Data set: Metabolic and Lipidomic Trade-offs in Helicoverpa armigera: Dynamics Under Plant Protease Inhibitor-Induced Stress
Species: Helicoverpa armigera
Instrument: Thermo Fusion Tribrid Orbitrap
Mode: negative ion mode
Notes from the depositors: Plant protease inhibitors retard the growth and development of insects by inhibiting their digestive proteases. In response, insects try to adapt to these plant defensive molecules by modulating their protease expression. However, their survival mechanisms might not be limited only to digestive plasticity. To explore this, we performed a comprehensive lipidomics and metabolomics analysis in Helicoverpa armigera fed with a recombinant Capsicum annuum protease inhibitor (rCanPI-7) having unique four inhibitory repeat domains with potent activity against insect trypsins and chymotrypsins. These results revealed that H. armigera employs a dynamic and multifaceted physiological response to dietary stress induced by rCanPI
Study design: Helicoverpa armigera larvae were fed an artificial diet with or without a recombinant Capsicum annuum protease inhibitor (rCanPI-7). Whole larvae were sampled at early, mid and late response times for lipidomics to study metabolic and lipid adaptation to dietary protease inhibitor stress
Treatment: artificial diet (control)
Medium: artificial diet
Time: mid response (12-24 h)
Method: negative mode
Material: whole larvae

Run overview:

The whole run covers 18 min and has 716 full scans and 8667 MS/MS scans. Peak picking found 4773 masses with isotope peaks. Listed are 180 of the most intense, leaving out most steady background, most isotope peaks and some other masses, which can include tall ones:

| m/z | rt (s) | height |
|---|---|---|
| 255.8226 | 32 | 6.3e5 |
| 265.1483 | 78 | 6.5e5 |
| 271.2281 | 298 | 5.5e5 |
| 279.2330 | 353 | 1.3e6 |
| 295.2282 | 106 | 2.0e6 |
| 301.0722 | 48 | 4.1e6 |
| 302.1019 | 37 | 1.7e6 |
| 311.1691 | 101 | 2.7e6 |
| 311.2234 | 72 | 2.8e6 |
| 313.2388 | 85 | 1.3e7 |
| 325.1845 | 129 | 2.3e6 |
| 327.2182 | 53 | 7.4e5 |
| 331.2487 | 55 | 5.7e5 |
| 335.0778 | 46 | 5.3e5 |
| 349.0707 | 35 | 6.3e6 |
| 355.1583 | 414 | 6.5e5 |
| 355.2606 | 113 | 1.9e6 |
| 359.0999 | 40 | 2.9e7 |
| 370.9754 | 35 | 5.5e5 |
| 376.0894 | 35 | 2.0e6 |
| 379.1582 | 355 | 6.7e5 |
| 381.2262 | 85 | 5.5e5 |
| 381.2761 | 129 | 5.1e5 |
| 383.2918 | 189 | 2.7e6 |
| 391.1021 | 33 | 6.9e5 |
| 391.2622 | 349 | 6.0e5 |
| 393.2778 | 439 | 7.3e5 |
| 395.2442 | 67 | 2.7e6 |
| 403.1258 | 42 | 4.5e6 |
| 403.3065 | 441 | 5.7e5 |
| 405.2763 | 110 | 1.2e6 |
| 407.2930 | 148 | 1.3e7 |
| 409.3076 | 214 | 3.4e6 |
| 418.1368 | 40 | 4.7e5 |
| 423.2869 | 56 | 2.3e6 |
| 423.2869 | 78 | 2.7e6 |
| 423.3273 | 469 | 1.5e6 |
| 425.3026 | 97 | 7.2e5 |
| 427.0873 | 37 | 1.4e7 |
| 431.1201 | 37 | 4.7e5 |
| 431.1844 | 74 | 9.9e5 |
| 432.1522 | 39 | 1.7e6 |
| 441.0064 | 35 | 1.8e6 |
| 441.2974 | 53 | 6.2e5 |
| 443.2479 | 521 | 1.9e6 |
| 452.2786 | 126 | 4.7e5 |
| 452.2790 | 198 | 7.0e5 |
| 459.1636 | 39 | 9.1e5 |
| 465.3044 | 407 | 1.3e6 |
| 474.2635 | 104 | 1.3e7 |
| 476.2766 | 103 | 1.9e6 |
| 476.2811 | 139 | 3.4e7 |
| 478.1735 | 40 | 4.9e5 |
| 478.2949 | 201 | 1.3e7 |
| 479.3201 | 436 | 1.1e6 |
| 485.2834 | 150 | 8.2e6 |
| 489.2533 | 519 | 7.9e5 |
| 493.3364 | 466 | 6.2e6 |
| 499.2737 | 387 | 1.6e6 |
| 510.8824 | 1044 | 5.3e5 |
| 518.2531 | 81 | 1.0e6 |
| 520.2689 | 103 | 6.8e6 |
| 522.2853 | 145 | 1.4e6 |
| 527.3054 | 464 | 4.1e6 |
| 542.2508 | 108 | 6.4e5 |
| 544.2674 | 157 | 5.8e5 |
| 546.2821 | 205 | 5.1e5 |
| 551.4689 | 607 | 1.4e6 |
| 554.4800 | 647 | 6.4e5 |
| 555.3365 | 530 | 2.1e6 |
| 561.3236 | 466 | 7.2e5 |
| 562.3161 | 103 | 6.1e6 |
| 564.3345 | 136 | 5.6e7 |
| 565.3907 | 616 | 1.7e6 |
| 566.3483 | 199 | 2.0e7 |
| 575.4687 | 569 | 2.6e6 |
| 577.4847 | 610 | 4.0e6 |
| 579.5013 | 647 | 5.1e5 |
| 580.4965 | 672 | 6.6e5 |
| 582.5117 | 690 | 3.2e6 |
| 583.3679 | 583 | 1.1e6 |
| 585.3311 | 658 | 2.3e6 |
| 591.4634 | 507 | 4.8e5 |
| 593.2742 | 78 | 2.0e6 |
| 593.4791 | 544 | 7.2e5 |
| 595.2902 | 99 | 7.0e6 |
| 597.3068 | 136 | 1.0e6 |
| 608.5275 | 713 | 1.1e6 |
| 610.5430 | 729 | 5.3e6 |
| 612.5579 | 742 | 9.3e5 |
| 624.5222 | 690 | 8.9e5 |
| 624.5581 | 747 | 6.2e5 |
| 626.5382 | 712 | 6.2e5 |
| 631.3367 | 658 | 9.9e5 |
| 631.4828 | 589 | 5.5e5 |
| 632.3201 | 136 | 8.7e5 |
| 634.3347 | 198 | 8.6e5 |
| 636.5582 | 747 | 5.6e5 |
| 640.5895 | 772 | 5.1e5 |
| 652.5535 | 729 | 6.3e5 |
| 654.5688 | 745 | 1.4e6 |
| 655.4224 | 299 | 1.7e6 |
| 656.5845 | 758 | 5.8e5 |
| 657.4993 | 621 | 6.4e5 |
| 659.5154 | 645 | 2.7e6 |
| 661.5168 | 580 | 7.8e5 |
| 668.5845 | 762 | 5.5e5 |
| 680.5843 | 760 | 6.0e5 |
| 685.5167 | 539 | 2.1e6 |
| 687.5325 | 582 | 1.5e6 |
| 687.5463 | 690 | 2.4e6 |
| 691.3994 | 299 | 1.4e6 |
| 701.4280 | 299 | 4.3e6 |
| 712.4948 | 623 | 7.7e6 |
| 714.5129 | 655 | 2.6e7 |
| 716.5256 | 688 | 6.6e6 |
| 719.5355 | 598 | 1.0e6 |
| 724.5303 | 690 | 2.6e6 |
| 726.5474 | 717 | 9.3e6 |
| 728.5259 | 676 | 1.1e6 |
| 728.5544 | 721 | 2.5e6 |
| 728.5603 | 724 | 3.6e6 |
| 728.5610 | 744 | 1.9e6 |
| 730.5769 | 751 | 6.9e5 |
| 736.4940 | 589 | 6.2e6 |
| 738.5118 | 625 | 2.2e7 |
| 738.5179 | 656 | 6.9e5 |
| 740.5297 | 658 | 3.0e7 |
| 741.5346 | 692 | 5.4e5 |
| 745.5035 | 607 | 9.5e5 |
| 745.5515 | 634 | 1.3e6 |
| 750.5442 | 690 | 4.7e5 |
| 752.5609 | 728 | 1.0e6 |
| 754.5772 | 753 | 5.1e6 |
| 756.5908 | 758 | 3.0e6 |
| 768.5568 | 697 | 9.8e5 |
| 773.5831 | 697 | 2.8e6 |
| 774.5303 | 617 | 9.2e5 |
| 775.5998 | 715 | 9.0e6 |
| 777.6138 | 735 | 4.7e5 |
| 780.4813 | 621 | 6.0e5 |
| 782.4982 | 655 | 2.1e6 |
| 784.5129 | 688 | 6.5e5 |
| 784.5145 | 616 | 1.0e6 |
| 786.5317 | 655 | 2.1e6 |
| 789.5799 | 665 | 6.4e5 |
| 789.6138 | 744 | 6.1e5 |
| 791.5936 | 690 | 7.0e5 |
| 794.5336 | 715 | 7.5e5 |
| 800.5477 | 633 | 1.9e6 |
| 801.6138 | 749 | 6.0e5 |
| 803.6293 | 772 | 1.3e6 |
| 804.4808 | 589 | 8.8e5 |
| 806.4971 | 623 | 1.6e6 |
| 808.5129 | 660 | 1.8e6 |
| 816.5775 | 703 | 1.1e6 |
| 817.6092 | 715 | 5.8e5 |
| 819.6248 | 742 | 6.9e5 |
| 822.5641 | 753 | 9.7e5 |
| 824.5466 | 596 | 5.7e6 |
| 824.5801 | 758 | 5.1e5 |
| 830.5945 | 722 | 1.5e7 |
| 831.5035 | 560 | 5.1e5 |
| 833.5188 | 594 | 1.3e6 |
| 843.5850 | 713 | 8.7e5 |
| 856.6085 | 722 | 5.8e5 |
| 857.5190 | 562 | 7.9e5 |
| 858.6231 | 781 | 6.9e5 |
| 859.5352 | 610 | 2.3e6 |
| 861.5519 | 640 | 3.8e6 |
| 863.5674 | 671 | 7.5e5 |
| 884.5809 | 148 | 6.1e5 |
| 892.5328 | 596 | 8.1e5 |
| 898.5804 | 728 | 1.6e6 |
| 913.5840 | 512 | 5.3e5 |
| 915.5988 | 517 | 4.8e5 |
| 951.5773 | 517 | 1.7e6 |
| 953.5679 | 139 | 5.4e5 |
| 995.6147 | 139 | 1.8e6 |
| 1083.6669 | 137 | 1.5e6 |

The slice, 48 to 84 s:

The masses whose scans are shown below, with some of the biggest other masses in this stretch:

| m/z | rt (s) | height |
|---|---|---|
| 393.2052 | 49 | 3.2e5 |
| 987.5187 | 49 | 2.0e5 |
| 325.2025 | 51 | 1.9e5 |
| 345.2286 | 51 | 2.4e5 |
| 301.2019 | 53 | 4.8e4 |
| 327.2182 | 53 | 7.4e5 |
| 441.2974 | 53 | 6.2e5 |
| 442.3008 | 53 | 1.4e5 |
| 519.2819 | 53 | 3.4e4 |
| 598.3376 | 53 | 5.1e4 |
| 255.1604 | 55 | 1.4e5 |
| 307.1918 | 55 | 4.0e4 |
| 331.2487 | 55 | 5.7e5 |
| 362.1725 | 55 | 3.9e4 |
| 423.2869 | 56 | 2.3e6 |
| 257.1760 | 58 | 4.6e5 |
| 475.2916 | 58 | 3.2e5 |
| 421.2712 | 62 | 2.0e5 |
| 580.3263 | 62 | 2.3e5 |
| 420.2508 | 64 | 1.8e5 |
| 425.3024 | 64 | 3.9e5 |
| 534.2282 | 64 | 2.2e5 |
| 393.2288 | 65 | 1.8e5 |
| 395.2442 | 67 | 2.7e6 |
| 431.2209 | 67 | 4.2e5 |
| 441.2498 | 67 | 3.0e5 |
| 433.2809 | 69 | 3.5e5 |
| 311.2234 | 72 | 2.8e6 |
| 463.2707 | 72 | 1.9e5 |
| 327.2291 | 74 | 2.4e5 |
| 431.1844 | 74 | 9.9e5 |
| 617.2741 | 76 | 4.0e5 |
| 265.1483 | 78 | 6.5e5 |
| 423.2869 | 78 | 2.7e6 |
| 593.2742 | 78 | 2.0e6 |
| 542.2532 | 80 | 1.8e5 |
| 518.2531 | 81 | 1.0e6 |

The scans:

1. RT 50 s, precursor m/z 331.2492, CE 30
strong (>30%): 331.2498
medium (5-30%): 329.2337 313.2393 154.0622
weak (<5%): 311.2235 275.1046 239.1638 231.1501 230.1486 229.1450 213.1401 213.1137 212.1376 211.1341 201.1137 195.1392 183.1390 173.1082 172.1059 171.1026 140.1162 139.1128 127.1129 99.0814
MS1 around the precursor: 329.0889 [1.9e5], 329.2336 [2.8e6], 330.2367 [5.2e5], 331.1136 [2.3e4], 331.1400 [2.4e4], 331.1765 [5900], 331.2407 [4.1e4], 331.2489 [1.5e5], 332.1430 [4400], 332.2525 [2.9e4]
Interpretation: The ion is C18H35O5-.

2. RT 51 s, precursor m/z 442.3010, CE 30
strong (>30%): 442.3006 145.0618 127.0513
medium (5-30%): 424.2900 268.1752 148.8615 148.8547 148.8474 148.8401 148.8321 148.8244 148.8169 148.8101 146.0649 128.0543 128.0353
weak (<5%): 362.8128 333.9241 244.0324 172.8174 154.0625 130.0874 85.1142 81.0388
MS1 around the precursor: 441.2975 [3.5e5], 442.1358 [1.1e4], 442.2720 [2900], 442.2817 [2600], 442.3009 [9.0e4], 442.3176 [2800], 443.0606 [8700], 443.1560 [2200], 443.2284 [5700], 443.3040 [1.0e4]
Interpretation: C23H41N2O6-; most likely C23H42N2O6 as [M-H]-. No structure assigned. What was isolated is the M+1 isotope of that ion.

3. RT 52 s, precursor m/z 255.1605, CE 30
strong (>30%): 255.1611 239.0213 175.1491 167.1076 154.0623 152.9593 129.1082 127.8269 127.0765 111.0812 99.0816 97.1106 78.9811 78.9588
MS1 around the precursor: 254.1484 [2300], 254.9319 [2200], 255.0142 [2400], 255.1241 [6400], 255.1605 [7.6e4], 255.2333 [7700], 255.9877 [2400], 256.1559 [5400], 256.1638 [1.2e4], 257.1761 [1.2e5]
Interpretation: Ion formula probably C14H23O4-.

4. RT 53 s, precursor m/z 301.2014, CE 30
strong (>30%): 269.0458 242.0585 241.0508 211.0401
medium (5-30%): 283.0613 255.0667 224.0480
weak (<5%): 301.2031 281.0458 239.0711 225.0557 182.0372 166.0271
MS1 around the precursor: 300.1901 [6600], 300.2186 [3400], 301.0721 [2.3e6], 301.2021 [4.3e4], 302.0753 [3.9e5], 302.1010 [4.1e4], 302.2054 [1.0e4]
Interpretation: Ion formula probably C16H29O5-. A better scan would help confirm this. The spectrum may be mixed.

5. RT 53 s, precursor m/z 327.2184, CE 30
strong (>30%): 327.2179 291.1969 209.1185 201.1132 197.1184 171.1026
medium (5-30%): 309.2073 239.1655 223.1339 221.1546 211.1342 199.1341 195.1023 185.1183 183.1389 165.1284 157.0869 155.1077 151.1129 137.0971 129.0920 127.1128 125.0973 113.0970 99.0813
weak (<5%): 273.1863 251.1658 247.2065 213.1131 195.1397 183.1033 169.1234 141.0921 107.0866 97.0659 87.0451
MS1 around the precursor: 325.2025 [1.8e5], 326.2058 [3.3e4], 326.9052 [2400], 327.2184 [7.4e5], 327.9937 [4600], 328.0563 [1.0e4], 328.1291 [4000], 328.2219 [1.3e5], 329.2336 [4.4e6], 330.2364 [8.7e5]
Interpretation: The ion is C18H31O5-.
Assigned peaks:
- 87.0451 = C4H7O2-
- 97.0659 = C6H9O-
- 99.0813 = C6H11O-
- 107.0866 = C8H11-
- 113.0970 = C7H13O-
- 125.0973 = C8H13O-
- 127.1128 = C8H15O-
- 129.0920 = C7H13O2-
- 137.0971 = C9H13O-
- 141.0921 = C8H13O2-
- 151.1129 = C10H15O-
- 155.1077 = C9H15O2-
- 157.0869 = C8H13O3-
- 165.1284 = C11H17O-
- 169.1234 = C10H17O2-
- 171.1026 = C9H15O3-
- 183.1033 = C10H15O3-
- 183.1389 = C11H19O2-
- 185.1183 = C10H17O3-
- 195.1023 = C11H15O3-
- 195.1397 = C12H19O2-
- 197.1184 = C11H17O3-
- 199.1341 = C11H19O3-
- 201.1132 = C10H17O4-
- 209.1185 = C12H17O3-
- 211.1342 = C12H19O3-
- 213.1131 = C11H17O4-
- 221.1546 = C14H21O2-
- 223.1339 = C13H19O3-
- 239.1655 = C14H23O3- (C4H8O2 lost)
- 247.2065 = C17H27O- (CH4O4 lost)
- 251.1658 = C15H23O3- (C3H8O2 lost)
- 273.1863 = C18H25O2- (3 H2O lost)
- 291.1969 = C18H27O3- (2 H2O lost)
- 309.2073 = C18H29O4- (H2O lost)
- 327.2179 = C18H31O5- precursor

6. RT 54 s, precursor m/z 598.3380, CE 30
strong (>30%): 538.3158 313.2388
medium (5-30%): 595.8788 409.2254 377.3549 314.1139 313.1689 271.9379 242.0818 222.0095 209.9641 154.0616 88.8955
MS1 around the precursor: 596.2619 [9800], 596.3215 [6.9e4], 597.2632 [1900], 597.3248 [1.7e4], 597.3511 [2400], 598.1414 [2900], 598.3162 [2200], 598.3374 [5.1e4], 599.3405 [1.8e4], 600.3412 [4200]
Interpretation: Ion formula probably C27H53NO11P-. Another ion of the same compound would help confirm this.
Assigned peaks:
- 242.0818 = C14H12NO3-
- 313.2388 = C18H33O4-
- 538.3158 = C25H49NO9P- (C2H4O2 lost)

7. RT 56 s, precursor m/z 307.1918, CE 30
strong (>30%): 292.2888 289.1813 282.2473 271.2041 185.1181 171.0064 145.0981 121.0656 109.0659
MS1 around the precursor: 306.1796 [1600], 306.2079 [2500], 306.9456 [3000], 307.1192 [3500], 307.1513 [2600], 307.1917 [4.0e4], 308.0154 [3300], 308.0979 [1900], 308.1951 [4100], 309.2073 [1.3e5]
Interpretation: The ion is C18H27O4-.
Chance of each structure for C18H28O4 [M-H]-:
- CC=C1C(=O)C=CC1CCC(O)CCCCCCCC(=O)O (20%)
- 9-A1-PhytoP, CCC1C=CC(=O)C1C=CC(O)CCCCCCCC(=O)O (7%)
- other (73%)
Assigned peaks:
- 109.0659 = C7H9O-
- 121.0656 = C8H9O-
- 185.1181 = C10H17O3-
- 289.1813 = C18H25O3- (H2O lost)

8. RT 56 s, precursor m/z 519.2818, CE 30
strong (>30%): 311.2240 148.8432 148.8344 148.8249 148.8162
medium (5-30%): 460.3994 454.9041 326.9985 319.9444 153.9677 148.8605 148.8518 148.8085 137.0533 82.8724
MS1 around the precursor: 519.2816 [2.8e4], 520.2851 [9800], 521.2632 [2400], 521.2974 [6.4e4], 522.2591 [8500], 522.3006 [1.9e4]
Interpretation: Ion formula probably C25H43O11-. Much of the strong signal is not assigned to this ion.

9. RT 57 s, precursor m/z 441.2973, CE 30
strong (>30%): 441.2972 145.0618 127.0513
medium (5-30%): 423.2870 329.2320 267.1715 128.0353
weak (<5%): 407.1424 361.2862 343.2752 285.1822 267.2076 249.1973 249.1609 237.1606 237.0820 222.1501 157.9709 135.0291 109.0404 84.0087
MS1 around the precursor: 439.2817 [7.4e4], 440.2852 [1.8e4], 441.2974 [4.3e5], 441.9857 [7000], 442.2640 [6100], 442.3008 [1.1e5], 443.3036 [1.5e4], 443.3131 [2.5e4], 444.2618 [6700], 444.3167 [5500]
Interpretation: C23H41N2O6-; most likely C23H42N2O6 as [M-H]-. No structure assigned.
Assigned peaks:
- 109.0404 = C5H5N2O-
- 127.0513 = C5H7N2O2-
- 128.0353 = C5H6NO3-
- 145.0618 = C5H9N2O3-
- 237.1606 = C13H21N2O2-
- 249.1973 = C15H25N2O-
- 267.1715 = C14H23N2O3-
- 329.2320 = C18H33O5-
- 361.2862 = C22H37N2O2- (CH4O4 lost)
- 423.2870 = C23H39N2O5- (H2O lost)
- 441.2972 = C23H41N2O6- precursor

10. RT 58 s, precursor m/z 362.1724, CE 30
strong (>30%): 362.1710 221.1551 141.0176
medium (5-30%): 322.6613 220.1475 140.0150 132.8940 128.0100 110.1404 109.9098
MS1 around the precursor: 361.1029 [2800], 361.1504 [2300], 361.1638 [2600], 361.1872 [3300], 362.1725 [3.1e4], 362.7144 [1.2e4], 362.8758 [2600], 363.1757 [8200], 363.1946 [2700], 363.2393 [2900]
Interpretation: Formula candidates: C18H24N3O5-, score 0.80. Top candidate: [M-H]- of C18H25N3O5. If C18H24N3O5-: fragment formulas: 221.1551 C14H21O2-, 128.0100 C3H2N3O3-. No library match.

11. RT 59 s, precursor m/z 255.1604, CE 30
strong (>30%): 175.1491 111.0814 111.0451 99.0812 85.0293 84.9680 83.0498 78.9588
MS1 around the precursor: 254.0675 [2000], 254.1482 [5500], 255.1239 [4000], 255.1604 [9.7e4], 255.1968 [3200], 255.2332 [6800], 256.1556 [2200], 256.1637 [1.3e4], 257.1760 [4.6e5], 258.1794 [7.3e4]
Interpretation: C14H23O4-; most likely C14H24O4 as [M-H]-. No structure assigned.
Chance of each structure for C14H24O4 [M-H]-:
- CCCCCC1CC(O)C=CC(O)CCC(=O)O1 (in silico) (9%)
- CCCCCC(O)C=CC1CCC(O)C1C(=O)O (6%)
- 2-(2,4-dihydroxynonyl)-2,3-dihydropyran-6-one, CCCCCC(O)CC(O)CC1CC=CC(=O)O1 (6%)
- other (79%)
Assigned peaks:
- 83.0498 = C5H7O-
- 85.0293 = C4H5O2-
- 99.0812 = C6H11O-
- 111.0451 = C6H7O2-
- 111.0814 = C7H11O-
- 175.1491 = C13H19- (CH4O4 lost)

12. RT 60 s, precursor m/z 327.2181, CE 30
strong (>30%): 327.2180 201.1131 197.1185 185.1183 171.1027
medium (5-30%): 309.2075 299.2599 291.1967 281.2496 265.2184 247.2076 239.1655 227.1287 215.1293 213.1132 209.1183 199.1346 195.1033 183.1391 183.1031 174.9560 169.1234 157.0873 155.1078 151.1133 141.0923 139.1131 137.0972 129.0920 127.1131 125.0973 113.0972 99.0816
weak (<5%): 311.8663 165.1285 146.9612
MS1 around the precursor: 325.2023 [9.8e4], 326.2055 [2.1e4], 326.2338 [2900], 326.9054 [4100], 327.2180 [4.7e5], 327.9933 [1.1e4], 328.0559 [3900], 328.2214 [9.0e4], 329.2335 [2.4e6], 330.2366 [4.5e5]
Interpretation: The ion is C18H31O5-.
Assigned peaks:
- 99.0816 = C6H11O-
- 113.0972 = C7H13O-
- 125.0973 = C8H13O-
- 127.1131 = C8H15O-
- 129.0920 = C7H13O2-
- 137.0972 = C9H13O-
- 139.1131 = C9H15O-
- 141.0923 = C8H13O2-
- 151.1133 = C10H15O-
- 155.1078 = C9H15O2-
- 157.0873 = C8H13O3-
- 165.1285 = C11H17O-
- 169.1234 = C10H17O2-
- 171.1027 = C9H15O3-
- 183.1031 = C10H15O3-
- 183.1391 = C11H19O2-
- 185.1183 = C10H17O3-
- 195.1033 = C11H15O3-
- 197.1185 = C11H17O3-
- 199.1346 = C11H19O3-
- 201.1131 = C10H17O4-
- 209.1183 = C12H17O3-
- 213.1132 = C11H17O4-
- 215.1293 = C11H19O4-
- 227.1287 = C12H19O4-
- 239.1655 = C14H23O3- (C4H8O2 lost)
- 247.2076 = C17H27O- (CH4O4 lost)
- 265.2184 = C17H29O2- (CH2O3 lost)
- 291.1967 = C18H27O3- (2 H2O lost)
- 309.2075 = C18H29O4- (H2O lost)
- 327.2180 = C18H31O5- precursor

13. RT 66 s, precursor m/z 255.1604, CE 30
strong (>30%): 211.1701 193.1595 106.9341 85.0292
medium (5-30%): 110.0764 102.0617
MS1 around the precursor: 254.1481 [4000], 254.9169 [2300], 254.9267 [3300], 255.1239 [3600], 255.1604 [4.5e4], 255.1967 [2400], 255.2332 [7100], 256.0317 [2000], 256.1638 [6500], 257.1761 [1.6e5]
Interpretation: The ion is C14H23O4-.
Assigned peaks:
- 85.0292 = C4H5O2-
- 193.1595 = C13H21O- (CH2O3 lost)
- 211.1701 = C13H23O2- (CO2 lost)

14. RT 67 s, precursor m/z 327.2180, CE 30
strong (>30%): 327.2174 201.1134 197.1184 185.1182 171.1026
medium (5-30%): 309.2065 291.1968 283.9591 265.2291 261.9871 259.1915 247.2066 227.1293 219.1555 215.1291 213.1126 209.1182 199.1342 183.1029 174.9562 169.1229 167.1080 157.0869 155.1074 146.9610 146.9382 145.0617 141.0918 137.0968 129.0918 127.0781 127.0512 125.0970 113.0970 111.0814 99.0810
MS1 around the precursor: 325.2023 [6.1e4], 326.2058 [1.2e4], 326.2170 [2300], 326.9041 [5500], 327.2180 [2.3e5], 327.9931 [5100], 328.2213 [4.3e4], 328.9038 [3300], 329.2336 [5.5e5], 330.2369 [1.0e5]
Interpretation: C18H31O5-; most likely C18H32O5 as [M-H]-. No structure assigned.
Assigned peaks:
- 99.0810 = C6H11O-
- 111.0814 = C7H11O-
- 113.0970 = C7H13O-
- 125.0970 = C8H13O-
- 129.0918 = C7H13O2-
- 137.0968 = C9H13O-
- 141.0918 = C8H13O2-
- 155.1074 = C9H15O2-
- 157.0869 = C8H13O3-
- 167.1080 = C10H15O2-
- 169.1229 = C10H17O2-
- 171.1026 = C9H15O3-
- 183.1029 = C10H15O3-
- 185.1182 = C10H17O3-
- 197.1184 = C11H17O3-
- 199.1342 = C11H19O3-
- 201.1134 = C10H17O4-
- 209.1182 = C12H17O3-
- 213.1126 = C11H17O4-
- 215.1291 = C11H19O4-
- 227.1293 = C12H19O4-
- 247.2066 = C17H27O- (CH4O4 lost)
- 259.1915 = C14H27O4- (C4H4O lost)
- 291.1968 = C18H27O3- (2 H2O lost)
- 309.2065 = C18H29O4- (H2O lost)
- 327.2174 = C18H31O5- precursor

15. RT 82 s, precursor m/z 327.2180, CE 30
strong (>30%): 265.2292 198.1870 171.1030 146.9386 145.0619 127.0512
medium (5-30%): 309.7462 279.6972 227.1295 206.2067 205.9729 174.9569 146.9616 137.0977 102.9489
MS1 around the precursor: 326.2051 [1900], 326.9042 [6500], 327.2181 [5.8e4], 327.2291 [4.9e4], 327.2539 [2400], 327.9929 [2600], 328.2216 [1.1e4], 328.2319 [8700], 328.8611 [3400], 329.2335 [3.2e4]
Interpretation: The ion is C18H31O5-. May be an in-source fragment. Much of the strong signal is not assigned to this ion.

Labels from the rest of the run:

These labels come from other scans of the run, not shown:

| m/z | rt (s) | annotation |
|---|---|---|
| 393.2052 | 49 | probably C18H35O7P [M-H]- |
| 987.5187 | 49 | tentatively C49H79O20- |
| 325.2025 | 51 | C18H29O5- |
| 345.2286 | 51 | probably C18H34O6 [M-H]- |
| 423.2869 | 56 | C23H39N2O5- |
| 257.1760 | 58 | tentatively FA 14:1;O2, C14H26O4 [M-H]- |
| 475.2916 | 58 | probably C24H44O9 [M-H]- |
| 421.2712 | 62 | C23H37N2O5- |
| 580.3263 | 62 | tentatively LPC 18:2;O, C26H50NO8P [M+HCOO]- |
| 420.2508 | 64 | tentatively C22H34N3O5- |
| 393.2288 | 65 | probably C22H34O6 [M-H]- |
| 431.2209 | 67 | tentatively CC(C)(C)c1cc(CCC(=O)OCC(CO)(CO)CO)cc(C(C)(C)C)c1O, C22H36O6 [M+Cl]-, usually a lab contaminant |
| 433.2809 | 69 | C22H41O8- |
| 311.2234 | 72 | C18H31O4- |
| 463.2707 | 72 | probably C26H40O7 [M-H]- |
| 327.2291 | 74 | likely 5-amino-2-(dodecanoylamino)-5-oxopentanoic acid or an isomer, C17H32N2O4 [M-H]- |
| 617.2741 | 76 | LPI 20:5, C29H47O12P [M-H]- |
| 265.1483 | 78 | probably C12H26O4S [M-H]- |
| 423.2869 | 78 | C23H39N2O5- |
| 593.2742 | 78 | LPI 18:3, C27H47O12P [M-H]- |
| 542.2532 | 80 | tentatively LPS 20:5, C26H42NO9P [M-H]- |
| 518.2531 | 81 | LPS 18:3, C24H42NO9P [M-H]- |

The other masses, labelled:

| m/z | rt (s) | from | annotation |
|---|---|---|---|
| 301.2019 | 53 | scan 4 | tentatively C16H29O5- (the spectrum may be mixed) |
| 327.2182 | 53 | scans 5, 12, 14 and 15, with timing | probably [M-H-H2O]- of the molecule that gives 345.2286 (C18H34O6) |
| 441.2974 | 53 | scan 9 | probably C23H42N2O6 [M-H]- |
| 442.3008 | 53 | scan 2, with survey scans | probably an isotope peak of 441.2974 |
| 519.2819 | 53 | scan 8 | tentatively C25H43O11- (the spectrum may be mixed) |
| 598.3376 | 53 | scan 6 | tentatively C27H53NO11P- |
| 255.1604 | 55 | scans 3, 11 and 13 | probably C14H24O4 [M-H]- |
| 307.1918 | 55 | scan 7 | C18H27O4- |
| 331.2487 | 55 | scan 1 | probably C18H35O5- |
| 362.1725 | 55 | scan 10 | not assigned |
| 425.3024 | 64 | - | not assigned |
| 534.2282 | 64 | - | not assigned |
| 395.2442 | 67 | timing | probably [M-H]- of the molecule that gives 431.2209 (C22H36O6), usually a lab contaminant |
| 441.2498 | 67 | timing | probably [M+HCOO]- of the molecule that gives 431.2209 (C22H36O6), usually a lab contaminant |
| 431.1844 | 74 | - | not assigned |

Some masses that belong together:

- At 51 s, 2 masses probably come from one molecule, C18H34O6: 345.2286 [M-H]- and 327.2182 [M-H-H2O]-.
- At 67 s, 3 masses probably come from one molecule, tentatively CC(C)(C)c1cc(CCC(=O)OCC(CO)(CO)CO)cc(C(C)(C)C)c1O (C22H36O6), usually a lab contaminant: 431.2209 [M+Cl]-, 395.2442 [M-H]- and 441.2498 [M+HCOO]-.